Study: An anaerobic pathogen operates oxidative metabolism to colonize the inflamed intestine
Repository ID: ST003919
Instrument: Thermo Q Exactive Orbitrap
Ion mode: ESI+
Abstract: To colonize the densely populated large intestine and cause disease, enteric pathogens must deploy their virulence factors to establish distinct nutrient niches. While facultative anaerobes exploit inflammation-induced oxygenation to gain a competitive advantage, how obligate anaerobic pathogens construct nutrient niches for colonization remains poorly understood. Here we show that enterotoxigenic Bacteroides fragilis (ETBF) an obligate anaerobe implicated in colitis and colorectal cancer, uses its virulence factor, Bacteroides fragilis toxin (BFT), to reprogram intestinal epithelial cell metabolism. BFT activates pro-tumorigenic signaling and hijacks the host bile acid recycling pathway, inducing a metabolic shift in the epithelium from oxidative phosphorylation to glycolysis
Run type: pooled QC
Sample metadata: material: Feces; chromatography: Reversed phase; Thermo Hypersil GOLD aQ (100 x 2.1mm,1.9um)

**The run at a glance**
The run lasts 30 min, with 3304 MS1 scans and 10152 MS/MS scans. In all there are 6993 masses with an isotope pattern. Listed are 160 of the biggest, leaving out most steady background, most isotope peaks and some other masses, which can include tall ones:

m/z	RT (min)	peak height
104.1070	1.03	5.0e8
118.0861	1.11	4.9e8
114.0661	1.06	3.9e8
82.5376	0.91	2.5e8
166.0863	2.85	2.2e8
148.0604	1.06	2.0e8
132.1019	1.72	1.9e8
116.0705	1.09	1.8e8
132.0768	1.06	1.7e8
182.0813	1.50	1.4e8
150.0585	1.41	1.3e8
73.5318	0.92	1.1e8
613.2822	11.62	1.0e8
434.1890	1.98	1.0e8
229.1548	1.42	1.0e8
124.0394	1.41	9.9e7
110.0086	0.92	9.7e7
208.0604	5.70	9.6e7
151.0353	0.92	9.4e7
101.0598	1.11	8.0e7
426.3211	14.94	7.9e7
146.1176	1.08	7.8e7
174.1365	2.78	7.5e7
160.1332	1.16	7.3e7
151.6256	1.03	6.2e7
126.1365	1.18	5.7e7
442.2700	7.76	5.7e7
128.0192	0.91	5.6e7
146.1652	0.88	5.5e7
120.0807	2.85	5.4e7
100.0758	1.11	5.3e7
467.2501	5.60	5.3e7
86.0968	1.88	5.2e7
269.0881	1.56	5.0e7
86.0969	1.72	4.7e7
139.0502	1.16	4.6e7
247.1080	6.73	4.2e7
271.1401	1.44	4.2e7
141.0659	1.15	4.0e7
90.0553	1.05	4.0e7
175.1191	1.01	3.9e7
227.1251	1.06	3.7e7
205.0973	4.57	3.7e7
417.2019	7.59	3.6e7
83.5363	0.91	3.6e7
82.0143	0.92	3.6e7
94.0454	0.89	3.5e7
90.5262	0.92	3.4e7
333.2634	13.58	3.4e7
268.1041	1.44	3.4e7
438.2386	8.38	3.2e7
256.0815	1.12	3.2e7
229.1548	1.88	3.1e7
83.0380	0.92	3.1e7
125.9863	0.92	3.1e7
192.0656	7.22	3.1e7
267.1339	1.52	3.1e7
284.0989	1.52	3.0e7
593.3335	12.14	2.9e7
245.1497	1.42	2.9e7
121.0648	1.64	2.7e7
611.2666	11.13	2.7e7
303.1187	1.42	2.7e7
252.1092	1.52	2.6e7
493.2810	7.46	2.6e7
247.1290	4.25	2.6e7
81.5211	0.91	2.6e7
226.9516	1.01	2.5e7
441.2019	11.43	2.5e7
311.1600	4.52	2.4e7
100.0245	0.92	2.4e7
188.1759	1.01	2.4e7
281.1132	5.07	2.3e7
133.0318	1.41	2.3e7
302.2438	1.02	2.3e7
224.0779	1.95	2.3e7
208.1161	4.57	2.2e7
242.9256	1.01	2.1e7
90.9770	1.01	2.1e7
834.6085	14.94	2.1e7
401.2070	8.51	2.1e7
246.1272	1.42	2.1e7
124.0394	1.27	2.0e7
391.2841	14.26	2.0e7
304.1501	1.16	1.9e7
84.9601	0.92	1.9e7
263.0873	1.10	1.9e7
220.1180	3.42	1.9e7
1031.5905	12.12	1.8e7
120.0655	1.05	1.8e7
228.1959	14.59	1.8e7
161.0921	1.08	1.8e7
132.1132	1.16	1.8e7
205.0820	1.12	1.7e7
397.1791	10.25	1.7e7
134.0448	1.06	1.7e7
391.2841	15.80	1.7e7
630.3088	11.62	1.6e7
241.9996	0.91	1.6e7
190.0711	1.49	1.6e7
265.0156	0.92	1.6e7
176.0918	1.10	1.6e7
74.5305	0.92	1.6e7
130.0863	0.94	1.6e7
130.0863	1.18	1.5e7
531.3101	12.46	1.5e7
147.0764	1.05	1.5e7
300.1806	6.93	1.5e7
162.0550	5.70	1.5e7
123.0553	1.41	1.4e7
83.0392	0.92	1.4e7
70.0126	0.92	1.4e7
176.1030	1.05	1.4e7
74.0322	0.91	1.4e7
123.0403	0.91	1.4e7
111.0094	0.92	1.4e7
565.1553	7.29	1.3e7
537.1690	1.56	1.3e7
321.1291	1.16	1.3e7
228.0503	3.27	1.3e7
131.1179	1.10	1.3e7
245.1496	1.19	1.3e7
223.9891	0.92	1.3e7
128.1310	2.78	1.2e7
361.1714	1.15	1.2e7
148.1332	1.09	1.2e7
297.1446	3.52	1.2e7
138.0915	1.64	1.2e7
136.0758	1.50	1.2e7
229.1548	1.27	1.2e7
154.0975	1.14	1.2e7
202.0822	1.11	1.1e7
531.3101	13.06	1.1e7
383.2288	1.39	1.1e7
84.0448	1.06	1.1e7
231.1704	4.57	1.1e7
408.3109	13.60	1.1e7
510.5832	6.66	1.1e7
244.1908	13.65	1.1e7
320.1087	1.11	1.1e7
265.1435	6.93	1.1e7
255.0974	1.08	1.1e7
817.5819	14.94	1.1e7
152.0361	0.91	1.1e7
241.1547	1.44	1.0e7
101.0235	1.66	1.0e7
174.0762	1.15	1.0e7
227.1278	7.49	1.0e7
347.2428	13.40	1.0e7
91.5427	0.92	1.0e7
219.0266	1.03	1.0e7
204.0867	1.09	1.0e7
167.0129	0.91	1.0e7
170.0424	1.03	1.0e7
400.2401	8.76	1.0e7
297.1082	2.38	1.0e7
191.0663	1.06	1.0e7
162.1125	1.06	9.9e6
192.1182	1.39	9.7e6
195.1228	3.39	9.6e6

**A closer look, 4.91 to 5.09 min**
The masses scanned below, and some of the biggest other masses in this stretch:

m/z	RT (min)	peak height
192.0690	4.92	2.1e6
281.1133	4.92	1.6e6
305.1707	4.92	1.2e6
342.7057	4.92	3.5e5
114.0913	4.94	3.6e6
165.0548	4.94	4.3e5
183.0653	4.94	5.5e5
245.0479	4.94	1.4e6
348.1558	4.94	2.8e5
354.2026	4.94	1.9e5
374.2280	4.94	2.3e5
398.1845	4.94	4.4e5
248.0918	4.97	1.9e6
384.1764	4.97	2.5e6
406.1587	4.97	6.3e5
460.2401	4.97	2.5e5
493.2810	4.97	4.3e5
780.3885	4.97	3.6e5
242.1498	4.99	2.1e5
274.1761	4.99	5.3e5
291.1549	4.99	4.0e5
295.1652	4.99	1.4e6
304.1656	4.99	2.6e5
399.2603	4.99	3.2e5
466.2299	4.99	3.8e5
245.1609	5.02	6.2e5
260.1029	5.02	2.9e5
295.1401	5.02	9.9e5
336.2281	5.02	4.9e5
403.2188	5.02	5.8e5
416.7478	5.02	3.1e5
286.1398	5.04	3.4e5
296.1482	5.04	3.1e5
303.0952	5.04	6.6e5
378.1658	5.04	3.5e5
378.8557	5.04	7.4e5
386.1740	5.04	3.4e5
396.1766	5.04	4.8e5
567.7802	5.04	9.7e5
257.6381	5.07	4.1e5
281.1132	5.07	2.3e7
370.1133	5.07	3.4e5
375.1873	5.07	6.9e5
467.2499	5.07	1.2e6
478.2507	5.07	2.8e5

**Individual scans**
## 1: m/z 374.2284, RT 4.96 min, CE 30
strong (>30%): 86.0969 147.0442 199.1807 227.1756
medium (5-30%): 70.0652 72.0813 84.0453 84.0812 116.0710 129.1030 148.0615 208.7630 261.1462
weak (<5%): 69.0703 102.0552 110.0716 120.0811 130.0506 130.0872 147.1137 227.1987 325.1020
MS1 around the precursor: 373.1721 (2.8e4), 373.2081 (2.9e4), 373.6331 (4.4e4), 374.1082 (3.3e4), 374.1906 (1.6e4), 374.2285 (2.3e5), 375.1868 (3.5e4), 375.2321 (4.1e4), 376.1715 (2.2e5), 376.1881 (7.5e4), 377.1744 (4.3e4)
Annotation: Tentatively Ile-Ile-Glu, CCC(C)C(N)C(=O)NC(C(=O)NC(CCC(=O)O)C(=O)O)C(C)CC or a related isomer (C17H31N3O6, [M+H]+).
Fragment ions: 227.1756 = C12H23N2O2+; 199.1807 = C11H23N2O+; 148.0615 = C5H10NO4+; 147.0442 = C9H7O2+; 130.0872 = C6H12NO2+; 129.1030 = C6H13N2O+; 116.0710 = C5H10NO2+; 102.0552 = C4H8NO2+; 86.0969 = C5H12N+; 84.0812 = C5H10N+; 84.0453 = C4H6NO+; 72.0813 = C4H10N+; 70.0652 = C4H8N+
Chance of each structure for C17H31N3O6 [M+H]+: Ile-Ile-Glu, CCC(C)C(N)C(=O)NC(C(=O)NC(CCC(=O)O)C(=O)O)C(C)CC 0.16; Leu-Leu-Glu, CC(C)CC(N)C(=O)NC(CC(C)C)C(=O)NC(CCC(=O)O)C(=O)O 0.10; Ile-Leu-Glu, CCC(C)C(N)C(=O)NC(CC(C)C)C(=O)NC(CCC(=O)O)C(=O)O 0.07; Leu-Ile-Glu, CCC(C)C(NC(=O)C(N)CC(C)C)C(=O)NC(CCC(=O)O)C(=O)O 0.05; none of these 0.62

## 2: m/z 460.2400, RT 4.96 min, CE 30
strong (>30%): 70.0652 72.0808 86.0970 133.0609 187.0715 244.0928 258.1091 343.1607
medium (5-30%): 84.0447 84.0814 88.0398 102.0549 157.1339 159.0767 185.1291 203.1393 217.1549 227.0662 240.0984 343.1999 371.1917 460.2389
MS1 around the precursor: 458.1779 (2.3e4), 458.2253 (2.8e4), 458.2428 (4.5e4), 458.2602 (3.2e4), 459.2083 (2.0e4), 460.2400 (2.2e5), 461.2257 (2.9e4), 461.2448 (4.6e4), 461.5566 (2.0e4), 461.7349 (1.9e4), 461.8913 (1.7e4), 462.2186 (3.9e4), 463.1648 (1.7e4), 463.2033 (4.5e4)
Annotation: Best ion formula, uncertain: C19H34N5O8+. This ion alone may not settle the call.
Fragment ions: 460.2389 = C19H34N5O8+ precursor; 371.1917 = C16H27N4O6+; 343.1607 = C14H23N4O6+; 258.1091 = C10H16N3O5+; 244.0928 = C9H14N3O5+; 240.0984 = C10H14N3O4+; 227.0662 = C9H11N2O5+; 217.1549 = C10H21N2O3+; 203.1393 = C9H19N2O3+; 187.0715 = C7H11N2O4+; 185.1291 = C9H17N2O2+; 159.0767 = C6H11N2O3+; 157.1339 = C8H17N2O+; 133.0609 = C4H9N2O3+; 102.0549 = C4H8NO2+; 88.0398 = C3H6NO2+; 86.0970 = C5H12N+; 84.0814 = C5H10N+; 84.0447 = C4H6NO+; 72.0808 = C4H10N+; 70.0652 = C4H8N+

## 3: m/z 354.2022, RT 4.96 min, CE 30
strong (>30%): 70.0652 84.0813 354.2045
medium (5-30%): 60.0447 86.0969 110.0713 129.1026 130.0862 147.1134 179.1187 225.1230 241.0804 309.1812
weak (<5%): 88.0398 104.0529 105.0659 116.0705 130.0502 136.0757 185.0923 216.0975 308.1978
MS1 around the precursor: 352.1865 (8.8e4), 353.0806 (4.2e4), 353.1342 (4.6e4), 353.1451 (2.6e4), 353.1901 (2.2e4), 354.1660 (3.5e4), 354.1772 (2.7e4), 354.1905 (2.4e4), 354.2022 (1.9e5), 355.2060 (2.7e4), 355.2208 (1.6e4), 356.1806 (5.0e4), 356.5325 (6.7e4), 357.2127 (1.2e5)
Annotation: Best ion formula, uncertain: C17H28N3O5+.
Fragment ions: 354.2045 = C17H28N3O5+ precursor; 309.1812 = C16H25N2O4+; 308.1978 = C16H26N3O3+; 225.1230 = C11H17N2O3+; 216.0975 = C8H14N3O4+; 185.0923 = C8H13N2O3+; 179.1187 = C10H15N2O+; 147.1134 = C6H15N2O2+; 136.0757 = C8H10NO+; 130.0862 = C6H12NO2+; 130.0502 = C5H8NO3+; 129.1026 = C6H13N2O+; 116.0705 = C5H10NO2+; 110.0713 = C5H8N3+; 105.0659 = C3H9N2O2+; 88.0398 = C3H6NO2+; 86.0969 = C5H12N+; 84.0813 = C5H10N+; 70.0652 = C4H8N+; 60.0447 = C2H6NO+

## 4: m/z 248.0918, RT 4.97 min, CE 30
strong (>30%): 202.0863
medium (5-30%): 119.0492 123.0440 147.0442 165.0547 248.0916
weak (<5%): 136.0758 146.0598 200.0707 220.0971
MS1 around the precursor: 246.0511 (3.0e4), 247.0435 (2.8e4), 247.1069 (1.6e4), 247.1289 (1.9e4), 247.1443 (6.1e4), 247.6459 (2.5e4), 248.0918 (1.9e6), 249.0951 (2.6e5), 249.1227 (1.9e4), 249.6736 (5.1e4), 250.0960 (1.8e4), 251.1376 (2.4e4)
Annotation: Likely formula C13H13NO4 ([M+H]+, ion C13H14NO4+). Class: Carboxylic acids and derivatives.
Fragment ions: 248.0916 = C13H14NO4+ precursor; 202.0863 = C12H12NO2+; 165.0547 = C9H9O3+; 147.0442 = C9H7O2+; 123.0440 = C7H7O2+; 119.0492 = C8H7O+

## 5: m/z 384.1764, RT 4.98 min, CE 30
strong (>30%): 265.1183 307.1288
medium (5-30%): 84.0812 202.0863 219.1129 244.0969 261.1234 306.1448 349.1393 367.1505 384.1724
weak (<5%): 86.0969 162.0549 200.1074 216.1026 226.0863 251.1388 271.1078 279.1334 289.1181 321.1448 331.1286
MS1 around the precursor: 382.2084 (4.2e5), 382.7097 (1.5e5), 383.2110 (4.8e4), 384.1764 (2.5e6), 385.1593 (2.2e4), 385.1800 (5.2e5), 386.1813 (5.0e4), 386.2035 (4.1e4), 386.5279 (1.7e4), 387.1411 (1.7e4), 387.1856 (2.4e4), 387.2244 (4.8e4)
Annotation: Ion formula C17H26N3O7+; adduct and structure open. Class: Carboxylic acids and derivatives.
Fragment ions: 384.1724 = C17H26N3O7+ precursor; 367.1505 = C17H23N2O7+; 349.1393 = C17H21N2O6+; 307.1288 = C15H19N2O5+; 306.1448 = C15H20N3O4+; 289.1181 = C15H17N2O4+; 265.1183 = C13H17N2O4+; 261.1234 = C14H17N2O3+; 244.0969 = C14H14NO3+; 219.1129 = C12H15N2O2+; 202.0863 = C12H12NO2+; 84.0812 = C5H10N+

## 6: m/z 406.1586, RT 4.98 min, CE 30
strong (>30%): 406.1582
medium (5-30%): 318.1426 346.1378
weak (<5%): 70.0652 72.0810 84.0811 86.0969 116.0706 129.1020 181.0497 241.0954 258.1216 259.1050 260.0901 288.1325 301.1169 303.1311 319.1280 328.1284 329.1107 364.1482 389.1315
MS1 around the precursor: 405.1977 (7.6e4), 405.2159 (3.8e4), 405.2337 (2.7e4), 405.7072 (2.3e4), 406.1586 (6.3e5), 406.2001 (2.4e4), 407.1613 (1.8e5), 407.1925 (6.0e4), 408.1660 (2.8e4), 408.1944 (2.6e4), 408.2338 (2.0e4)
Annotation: Ion formula C17H25N3NaO7+; adduct and structure open. Class: Carboxylic acids and derivatives. This ion alone may not settle the call.
Fragment ions: 406.1582 = C17H25N3NaO7+ precursor; 389.1315 = C17H22N2NaO7+; 364.1482 = C15H23N3NaO6+; 346.1378 = C15H21N3NaO5+; 329.1107 = C15H18N2NaO5+; 318.1426 = C14H21N3NaO4+; 303.1311 = C14H20N2NaO4+; 301.1169 = C14H18N2NaO4+; 288.1325 = C13H19N3NaO3+; 260.0901 = C12H15NNaO4+; 259.1050 = C12H16N2NaO3+; 258.1216 = C12H17N3NaO2+; 241.0954 = C12H14N2NaO2+; 181.0497 = C9H9O4+; 129.1020 = C6H13N2O+; 116.0706 = C5H10NO2+; 86.0969 = C5H12N+; 84.0811 = C5H10N+; 72.0810 = C4H10N+; 70.0652 = C4H8N+

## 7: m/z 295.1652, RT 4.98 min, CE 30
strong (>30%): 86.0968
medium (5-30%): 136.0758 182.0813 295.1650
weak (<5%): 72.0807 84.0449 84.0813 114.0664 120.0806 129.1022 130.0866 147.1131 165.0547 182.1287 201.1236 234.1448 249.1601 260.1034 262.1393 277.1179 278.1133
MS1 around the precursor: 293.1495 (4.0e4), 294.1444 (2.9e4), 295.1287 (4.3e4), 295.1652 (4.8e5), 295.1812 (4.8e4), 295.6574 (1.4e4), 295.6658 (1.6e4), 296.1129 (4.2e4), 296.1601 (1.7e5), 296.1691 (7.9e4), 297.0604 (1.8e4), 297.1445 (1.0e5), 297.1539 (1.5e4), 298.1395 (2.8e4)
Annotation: Tentatively H-Leu-Tyr-OH, CC(C)CC(N)C(=O)NC(Cc1ccc(O)cc1)C(=O)O or a related isomer (C15H22N2O4, [M+H]+). Class: Carboxylic acids and derivatives.
Fragment ions: 295.1650 = C15H23N2O4+ precursor; 182.0813 = C9H12NO3+; 165.0547 = C9H9O3+; 136.0758 = C8H10NO+; 86.0968 = C5H12N+

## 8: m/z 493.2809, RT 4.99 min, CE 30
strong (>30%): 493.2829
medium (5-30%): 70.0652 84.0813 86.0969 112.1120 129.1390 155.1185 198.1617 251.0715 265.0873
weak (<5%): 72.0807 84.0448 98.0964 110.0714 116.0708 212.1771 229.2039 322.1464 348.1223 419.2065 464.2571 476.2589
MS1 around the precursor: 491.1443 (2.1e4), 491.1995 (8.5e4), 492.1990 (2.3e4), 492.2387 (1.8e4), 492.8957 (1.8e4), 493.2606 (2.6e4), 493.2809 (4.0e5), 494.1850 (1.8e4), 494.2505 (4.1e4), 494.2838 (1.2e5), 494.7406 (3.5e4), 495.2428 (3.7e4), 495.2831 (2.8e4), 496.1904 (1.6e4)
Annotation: Tentatively O=C1CC2NCCCNCCCCN(CCCN1)C(=O)C1c3c(cccc32)OC1c1ccc(O)cc1 or a related isomer (C28H36N4O4, [M+H]+).
Fragment ions: 493.2829 = C28H37N4O4+ precursor; 251.0715 = C16H11O3+; 155.1185 = C8H15N2O+; 129.1390 = C7H17N2+; 116.0708 = C5H10NO2+; 112.1120 = C7H14N+; 110.0714 = C5H8N3+; 98.0964 = C6H12N+; 86.0969 = C5H12N+; 84.0813 = C5H10N+; 84.0448 = C4H6NO+; 72.0807 = C4H10N+; 70.0652 = C4H8N+

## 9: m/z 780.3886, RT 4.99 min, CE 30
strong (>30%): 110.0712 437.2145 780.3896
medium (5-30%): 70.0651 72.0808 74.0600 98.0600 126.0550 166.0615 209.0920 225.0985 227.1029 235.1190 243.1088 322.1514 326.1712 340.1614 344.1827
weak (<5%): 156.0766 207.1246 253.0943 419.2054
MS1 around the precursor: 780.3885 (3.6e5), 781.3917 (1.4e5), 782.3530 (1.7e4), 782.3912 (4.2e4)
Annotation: Best ion formula, uncertain: C34H54N9O12+.
Fragment ions: 780.3896 = C34H54N9O12+ precursor; 326.1712 = C15H24N3O5+; 322.1514 = C14H20N5O4+; 243.1088 = C9H15N4O4+; 235.1190 = C11H15N4O2+; 227.1029 = C10H15N2O4+; 225.0985 = C9H13N4O3+; 209.0920 = C10H13N2O3+; 207.1246 = C10H15N4O+; 166.0615 = C7H8N3O2+; 126.0550 = C6H8NO2+; 110.0712 = C5H8N3+; 98.0600 = C5H8NO+; 74.0600 = C3H8NO+; 72.0808 = C4H10N+; 70.0651 = C4H8N+
Chance of each structure for C34H53N9O12 [M+H]+: CC(=O)NC(C(=O)NC(C(=O)NC(C(=O)N1CCCC1C(=O)N1CCCC1C(=O)NC(Cc1cnc[nH]1)C(=O)NC(CO)C(=O)O)C(C)C)C(C)O)C(C)O (in silico) 0.16; none of these 0.84

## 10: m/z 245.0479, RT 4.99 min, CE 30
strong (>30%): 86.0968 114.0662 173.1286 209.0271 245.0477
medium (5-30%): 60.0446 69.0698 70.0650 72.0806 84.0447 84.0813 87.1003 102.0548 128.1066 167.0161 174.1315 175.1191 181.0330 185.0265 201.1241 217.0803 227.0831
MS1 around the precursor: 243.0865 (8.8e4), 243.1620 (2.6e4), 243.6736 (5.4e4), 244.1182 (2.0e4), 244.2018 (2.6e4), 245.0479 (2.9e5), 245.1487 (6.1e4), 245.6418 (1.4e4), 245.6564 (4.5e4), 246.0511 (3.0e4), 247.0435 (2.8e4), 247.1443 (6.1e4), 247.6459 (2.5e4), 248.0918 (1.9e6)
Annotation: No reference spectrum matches. No formula scored well. Mass differences fit 2 H2O to 209.0271, C2H4O2 to 185.0265. Low-mass fragments fit 69.0698 C5H9+.

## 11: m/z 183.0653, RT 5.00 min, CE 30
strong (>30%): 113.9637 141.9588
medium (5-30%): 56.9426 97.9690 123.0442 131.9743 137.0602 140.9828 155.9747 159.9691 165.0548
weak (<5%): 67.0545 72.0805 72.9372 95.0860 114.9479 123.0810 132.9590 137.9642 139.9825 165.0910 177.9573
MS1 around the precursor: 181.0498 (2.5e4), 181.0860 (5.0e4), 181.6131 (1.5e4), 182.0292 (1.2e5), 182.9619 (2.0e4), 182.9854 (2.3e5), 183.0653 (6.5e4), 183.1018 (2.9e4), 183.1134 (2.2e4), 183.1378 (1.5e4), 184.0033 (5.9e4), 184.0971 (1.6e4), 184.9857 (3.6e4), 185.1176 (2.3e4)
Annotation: Likely formula C9H10O4 ([M+H]+, ion C9H11O4+). Some main peaks are unassigned, so the spectrum may be mixed. The spectrum may be mixed.

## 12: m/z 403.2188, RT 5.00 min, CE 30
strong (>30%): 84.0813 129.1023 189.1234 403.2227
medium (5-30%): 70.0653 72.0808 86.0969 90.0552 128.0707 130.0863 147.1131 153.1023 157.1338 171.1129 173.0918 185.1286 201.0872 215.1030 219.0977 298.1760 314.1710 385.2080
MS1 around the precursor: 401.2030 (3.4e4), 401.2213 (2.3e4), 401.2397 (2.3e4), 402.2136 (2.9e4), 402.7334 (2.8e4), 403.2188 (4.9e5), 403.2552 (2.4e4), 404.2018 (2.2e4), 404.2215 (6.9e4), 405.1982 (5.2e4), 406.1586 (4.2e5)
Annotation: Likely formula C17H30N4O7 ([M+H]+, ion C17H31N4O7+). Class: Carboxylic acids and derivatives.
Fragment ions: 403.2227 = C17H31N4O7+ precursor; 385.2080 = C17H29N4O6+; 314.1710 = C14H24N3O5+; 298.1760 = C14H24N3O4+; 219.0977 = C8H15N2O5+; 215.1030 = C9H15N2O4+; 201.0872 = C8H13N2O4+; 189.1234 = C8H17N2O3+; 185.1286 = C9H17N2O2+; 173.0918 = C7H13N2O3+; 171.1129 = C8H15N2O2+; 157.1338 = C8H17N2O+; 153.1023 = C8H13N2O+; 147.1131 = C6H15N2O2+; 130.0863 = C6H12NO2+; 129.1023 = C6H13N2O+; 128.0707 = C6H10NO2+; 90.0552 = C3H8NO2+; 86.0969 = C5H12N+; 84.0813 = C5H10N+; 72.0808 = C4H10N+; 70.0653 = C4H8N+

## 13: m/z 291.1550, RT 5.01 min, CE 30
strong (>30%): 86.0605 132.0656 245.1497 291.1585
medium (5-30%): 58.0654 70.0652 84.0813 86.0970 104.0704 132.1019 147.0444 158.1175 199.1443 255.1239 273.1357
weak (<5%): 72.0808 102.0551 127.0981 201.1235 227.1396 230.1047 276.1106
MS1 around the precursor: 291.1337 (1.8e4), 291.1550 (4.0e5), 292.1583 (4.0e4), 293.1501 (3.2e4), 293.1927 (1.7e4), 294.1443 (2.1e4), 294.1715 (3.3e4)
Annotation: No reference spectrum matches. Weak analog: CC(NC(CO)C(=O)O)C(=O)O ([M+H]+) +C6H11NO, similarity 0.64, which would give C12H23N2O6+. Tentative formulas, best first: C12H23N2O6+ 0.89. Top candidate: [M+H]+ of C12H22N2O6. If C12H23N2O6+: assigned product ions: 245.1497 C11H21N2O4+, 227.1396 C11H19N2O3+, 201.1235 C9H17N2O3+, 199.1443 C10H19N2O2+, 158.1175 C8H16NO2+, 147.0444 C9H7O2+, 132.1019 C6H14NO2+, 132.0656 C5H10NO3+, 104.0704 C4H10NO2+, 86.0970 C5H12N+, 86.0605 C4H8NO+, 84.0813 C5H10N+, 72.0808 C4H10N+, 70.0652 C4H8N+, 58.0654 C3H8N+. Mass differences fit CH2O2 to 245.1497.

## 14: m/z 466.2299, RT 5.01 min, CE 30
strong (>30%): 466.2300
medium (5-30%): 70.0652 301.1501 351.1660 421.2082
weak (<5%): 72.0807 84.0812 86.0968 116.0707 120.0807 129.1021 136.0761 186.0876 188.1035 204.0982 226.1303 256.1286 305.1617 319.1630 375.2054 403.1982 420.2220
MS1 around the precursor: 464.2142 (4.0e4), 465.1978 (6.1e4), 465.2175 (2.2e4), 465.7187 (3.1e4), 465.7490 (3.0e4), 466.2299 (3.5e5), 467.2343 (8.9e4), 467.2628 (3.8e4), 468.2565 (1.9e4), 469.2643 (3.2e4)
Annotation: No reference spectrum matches. Tentative formulas, best first: C21H32N5O7+ 0.66. Top candidate: [M+H]+ of C21H31N5O7. If C21H32N5O7+: assigned ions: 421.2082 C20H29N4O6+, 403.1982 C20H27N4O5+, 351.1660 C16H23N4O5+, 305.1617 C15H21N4O3+, 301.1501 C12H21N4O5+, 256.1286 C11H18N3O4+, 226.1303 C9H16N5O2+, 204.0982 C7H14N3O4+, 188.1035 C7H14N3O3+, 186.0876 C7H12N3O3+, 136.0761 C8H10NO+, 129.1021 C6H13N2O+, 120.0807 C8H10N+, 116.0707 C5H10NO2+, 86.0968 C5H12N+, 84.0812 C5H10N+, 72.0807 C4H10N+, 70.0652 C4H8N+. Mass differences fit CH3NO to 421.2082.

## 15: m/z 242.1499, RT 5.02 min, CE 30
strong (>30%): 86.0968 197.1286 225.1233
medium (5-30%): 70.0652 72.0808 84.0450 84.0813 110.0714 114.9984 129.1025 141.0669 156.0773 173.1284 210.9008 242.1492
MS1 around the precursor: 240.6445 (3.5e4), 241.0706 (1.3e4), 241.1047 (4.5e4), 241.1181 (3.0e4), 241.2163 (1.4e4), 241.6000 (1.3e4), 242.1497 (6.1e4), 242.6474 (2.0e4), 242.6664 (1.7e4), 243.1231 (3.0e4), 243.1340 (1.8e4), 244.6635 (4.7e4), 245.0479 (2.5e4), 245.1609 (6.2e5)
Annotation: Tentatively CC(C)CC1NC(=O)C(CCC(N)=O)NC1=O or a related isomer (C11H19N3O3, [M+H]+). Class: Carboxylic acids and derivatives.
Fragment ions: 242.1492 = C11H20N3O3+ precursor; 225.1233 = C11H17N2O3+; 197.1286 = C10H17N2O2+; 173.1284 = C8H17N2O2+; 156.0773 = C6H10N3O2+; 141.0669 = C6H9N2O2+; 129.1025 = C6H13N2O+; 110.0714 = C5H8N3+; 86.0968 = C5H12N+; 84.0813 = C5H10N+; 84.0450 = C4H6NO+; 72.0808 = C4H10N+; 70.0652 = C4H8N+
Chance of each structure for C11H19N3O3 [M+H]+: CC(C)CC1NC(=O)C(CCC(N)=O)NC1=O 0.31; 3-(5-butan-2-yl-3,6-dioxopiperazin-2-yl)propanamide, CCC(C)C1NC(=O)C(CCC(N)=O)NC1=O (in silico) 0.04; none of these 0.65

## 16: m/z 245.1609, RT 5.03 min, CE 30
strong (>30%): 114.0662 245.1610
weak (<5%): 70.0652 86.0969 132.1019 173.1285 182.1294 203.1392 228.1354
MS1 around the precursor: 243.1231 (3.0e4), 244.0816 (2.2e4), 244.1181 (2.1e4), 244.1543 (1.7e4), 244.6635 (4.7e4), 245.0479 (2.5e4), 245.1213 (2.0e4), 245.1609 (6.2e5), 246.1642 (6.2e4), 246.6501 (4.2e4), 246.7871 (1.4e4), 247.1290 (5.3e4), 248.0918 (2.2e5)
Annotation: Likely formula C10H20N4O3 ([M+H]+, ion C10H21N4O3+). Class: Carboxylic acids and derivatives.
Fragment ions: 245.1610 = C10H21N4O3+ precursor; 132.1019 = C6H14NO2+; 114.0662 = C4H8N3O+; 86.0969 = C5H12N+
Chance of each structure for C10H20N4O3 [M+H]+: CCC(C)C(NC(=O)CN(C)C(=N)N)C(=O)O 0.11; CC(C)CC(NC(=O)CN(C)C(=N)N)C(=O)O 0.10; none of these 0.79

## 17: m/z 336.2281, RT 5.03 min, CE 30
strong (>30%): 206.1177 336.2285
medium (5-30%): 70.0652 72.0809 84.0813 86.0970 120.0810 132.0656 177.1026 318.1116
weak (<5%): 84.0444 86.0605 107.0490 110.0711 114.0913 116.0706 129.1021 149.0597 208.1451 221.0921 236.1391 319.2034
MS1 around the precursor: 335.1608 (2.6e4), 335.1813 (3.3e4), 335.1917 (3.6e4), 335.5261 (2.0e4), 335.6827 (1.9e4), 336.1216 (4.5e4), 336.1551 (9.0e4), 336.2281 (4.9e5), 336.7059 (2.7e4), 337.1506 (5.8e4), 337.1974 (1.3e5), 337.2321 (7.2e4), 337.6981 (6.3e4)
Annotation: Likely formula C18H29N3O3 ([M+H]+, ion C18H30N3O3+).
Fragment ions: 336.2285 = C18H30N3O3+ precursor; 236.1391 = C12H18N3O2+; 221.0921 = C11H13N2O3+; 206.1177 = C12H16NO2+; 177.1026 = C10H13N2O+; 149.0597 = C9H9O2+; 132.0656 = C5H10NO3+; 129.1021 = C6H13N2O+; 120.0810 = C8H10N+; 114.0913 = C6H12NO+; 107.0490 = C7H7O+; 86.0970 = C5H12N+; 86.0605 = C4H8NO+; 84.0813 = C5H10N+; 72.0809 = C4H10N+; 70.0652 = C4H8N+

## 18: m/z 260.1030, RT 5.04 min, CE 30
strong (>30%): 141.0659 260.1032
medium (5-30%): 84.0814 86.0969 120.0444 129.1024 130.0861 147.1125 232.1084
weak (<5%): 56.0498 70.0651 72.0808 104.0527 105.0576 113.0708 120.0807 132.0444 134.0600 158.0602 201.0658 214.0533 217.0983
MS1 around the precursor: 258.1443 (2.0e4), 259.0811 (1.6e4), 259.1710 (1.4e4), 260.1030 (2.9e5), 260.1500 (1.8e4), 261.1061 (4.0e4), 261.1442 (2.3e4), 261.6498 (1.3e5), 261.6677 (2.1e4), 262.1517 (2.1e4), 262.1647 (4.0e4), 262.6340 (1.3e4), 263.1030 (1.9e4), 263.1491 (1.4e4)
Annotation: Ion formula C13H14N3O3+; adduct and structure open. This ion alone may not settle the call.
Fragment ions: 260.1032 = C13H14N3O3+ precursor; 232.1084 = C12H14N3O2+; 158.0602 = C10H8NO+; 141.0659 = C6H9N2O2+; 134.0600 = C8H8NO+; 132.0444 = C8H6NO+; 120.0444 = C7H6NO+; 113.0708 = C5H9N2O+; 84.0814 = C5H10N+; 70.0651 = C4H8N+; 56.0498 = C3H6N+

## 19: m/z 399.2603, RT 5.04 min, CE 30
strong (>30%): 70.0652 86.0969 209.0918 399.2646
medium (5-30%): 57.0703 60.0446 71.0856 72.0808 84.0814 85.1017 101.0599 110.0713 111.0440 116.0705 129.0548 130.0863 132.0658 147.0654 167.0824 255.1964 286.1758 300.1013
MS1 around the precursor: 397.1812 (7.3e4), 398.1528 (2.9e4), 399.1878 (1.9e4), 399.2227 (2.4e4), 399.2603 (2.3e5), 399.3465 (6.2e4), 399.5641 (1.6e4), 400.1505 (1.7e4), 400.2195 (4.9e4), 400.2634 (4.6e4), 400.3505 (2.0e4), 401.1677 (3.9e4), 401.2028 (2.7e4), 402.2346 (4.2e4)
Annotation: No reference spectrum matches. Tentative formulas, best first: C19H35N4O5+ 0.56. Top candidate: [M+H]+ of C19H34N4O5. If C19H35N4O5+: assigned product ions: 286.1758 C13H24N3O4+, 255.1964 C15H27O3+, 209.0918 C10H13N2O3+, 167.0824 C8H11N2O2+, 147.0654 C6H11O4+, 132.0658 C5H10NO3+, 130.0863 C6H12NO2+, 129.0548 C6H9O3+, 116.0705 C5H10NO2+, 111.0440 C6H7O2+, 110.0713 C5H8N3+, 101.0599 C5H9O2+, 86.0969 C5H12N+, 85.1017 C6H13+, 84.0814 C5H10N+, 72.0808 C4H10N+, 71.0856 C5H11+, 70.0652 C4H8N+, 60.0446 C2H6NO+, 57.0703 C4H9+.

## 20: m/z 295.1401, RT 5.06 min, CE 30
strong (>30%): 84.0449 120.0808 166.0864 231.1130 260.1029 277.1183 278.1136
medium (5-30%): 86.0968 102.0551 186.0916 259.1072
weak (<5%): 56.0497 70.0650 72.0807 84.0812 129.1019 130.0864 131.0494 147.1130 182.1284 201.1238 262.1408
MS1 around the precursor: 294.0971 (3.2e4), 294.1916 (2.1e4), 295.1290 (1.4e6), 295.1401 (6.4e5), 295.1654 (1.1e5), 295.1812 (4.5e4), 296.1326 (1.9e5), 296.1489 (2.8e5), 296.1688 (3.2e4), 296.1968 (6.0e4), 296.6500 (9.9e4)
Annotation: Best ion formula, uncertain: C13H19N4O4+. This ion alone may not settle the call. The spectrum may be mixed.
Fragment ions: 278.1136 = C13H16N3O4+; 260.1029 = C13H14N3O3+; 186.0916 = C12H12NO+; 166.0864 = C9H12NO2+; 120.0808 = C8H10N+; 102.0551 = C4H8NO2+; 86.0968 = C5H12N+; 84.0812 = C5H10N+; 84.0449 = C4H6NO+

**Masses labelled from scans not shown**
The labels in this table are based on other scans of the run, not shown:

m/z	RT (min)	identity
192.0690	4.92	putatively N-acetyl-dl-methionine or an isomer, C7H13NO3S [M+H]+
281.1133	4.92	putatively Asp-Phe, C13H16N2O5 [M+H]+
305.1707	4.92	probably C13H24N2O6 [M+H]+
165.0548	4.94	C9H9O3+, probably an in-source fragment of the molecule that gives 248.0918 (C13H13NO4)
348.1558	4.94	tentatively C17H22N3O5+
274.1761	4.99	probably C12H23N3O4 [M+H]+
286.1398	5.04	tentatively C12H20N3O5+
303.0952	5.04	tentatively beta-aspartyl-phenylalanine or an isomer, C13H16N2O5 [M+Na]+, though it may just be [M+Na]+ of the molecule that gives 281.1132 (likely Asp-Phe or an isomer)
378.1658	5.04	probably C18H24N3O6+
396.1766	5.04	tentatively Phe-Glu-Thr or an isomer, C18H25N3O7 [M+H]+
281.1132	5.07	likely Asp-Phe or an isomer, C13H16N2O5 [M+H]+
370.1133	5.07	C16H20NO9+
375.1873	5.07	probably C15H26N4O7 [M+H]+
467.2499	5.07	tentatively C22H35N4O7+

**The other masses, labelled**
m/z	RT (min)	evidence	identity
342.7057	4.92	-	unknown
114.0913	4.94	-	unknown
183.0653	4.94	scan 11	probably C9H10O4 [M+H]+ (the spectrum may be mixed)
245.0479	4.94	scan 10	unknown
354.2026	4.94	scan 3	tentatively C17H28N3O5+
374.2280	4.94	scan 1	tentatively Ile-Ile-Glu or an isomer, C17H31N3O6 [M+H]+
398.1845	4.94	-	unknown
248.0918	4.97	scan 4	probably C13H13NO4 [M+H]+
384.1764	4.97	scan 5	C17H26N3O7+
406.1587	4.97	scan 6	probably C17H25N3NaO7+
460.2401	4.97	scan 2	tentatively C19H34N5O8+
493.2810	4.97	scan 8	tentatively O=C1CC2NCCCNCCCCN(CCCN1)C(=O)C1c3c(cccc32)OC1c1ccc(O)cc1 or an isomer, C28H36N4O4 [M+H]+
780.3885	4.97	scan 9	tentatively C34H54N9O12+
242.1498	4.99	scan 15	tentatively CC(C)CC1NC(=O)C(CCC(N)=O)NC1=O or an isomer, C11H19N3O3 [M+H]+
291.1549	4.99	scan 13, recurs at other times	unknown (perhaps background, or a peak's tail)
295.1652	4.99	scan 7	tentatively H-Leu-Tyr-OH or an isomer, C15H22N2O4 [M+H]+
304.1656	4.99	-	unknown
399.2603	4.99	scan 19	unknown
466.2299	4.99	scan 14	unknown
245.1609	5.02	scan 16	probably C10H20N4O3 [M+H]+
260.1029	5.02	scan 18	probably C13H14N3O3+
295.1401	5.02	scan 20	tentatively C13H19N4O4+ (the spectrum may be mixed)
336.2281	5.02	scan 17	probably C18H29N3O3 [M+H]+
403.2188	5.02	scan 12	probably C17H30N4O7 [M+H]+
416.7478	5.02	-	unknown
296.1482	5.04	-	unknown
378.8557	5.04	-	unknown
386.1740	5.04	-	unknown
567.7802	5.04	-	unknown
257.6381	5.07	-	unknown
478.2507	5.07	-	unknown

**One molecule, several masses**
- At 4.97 min, 2 masses probably come from one molecule, C13H13NO4: 248.0918 [M+H]+ and 165.0548 fragment.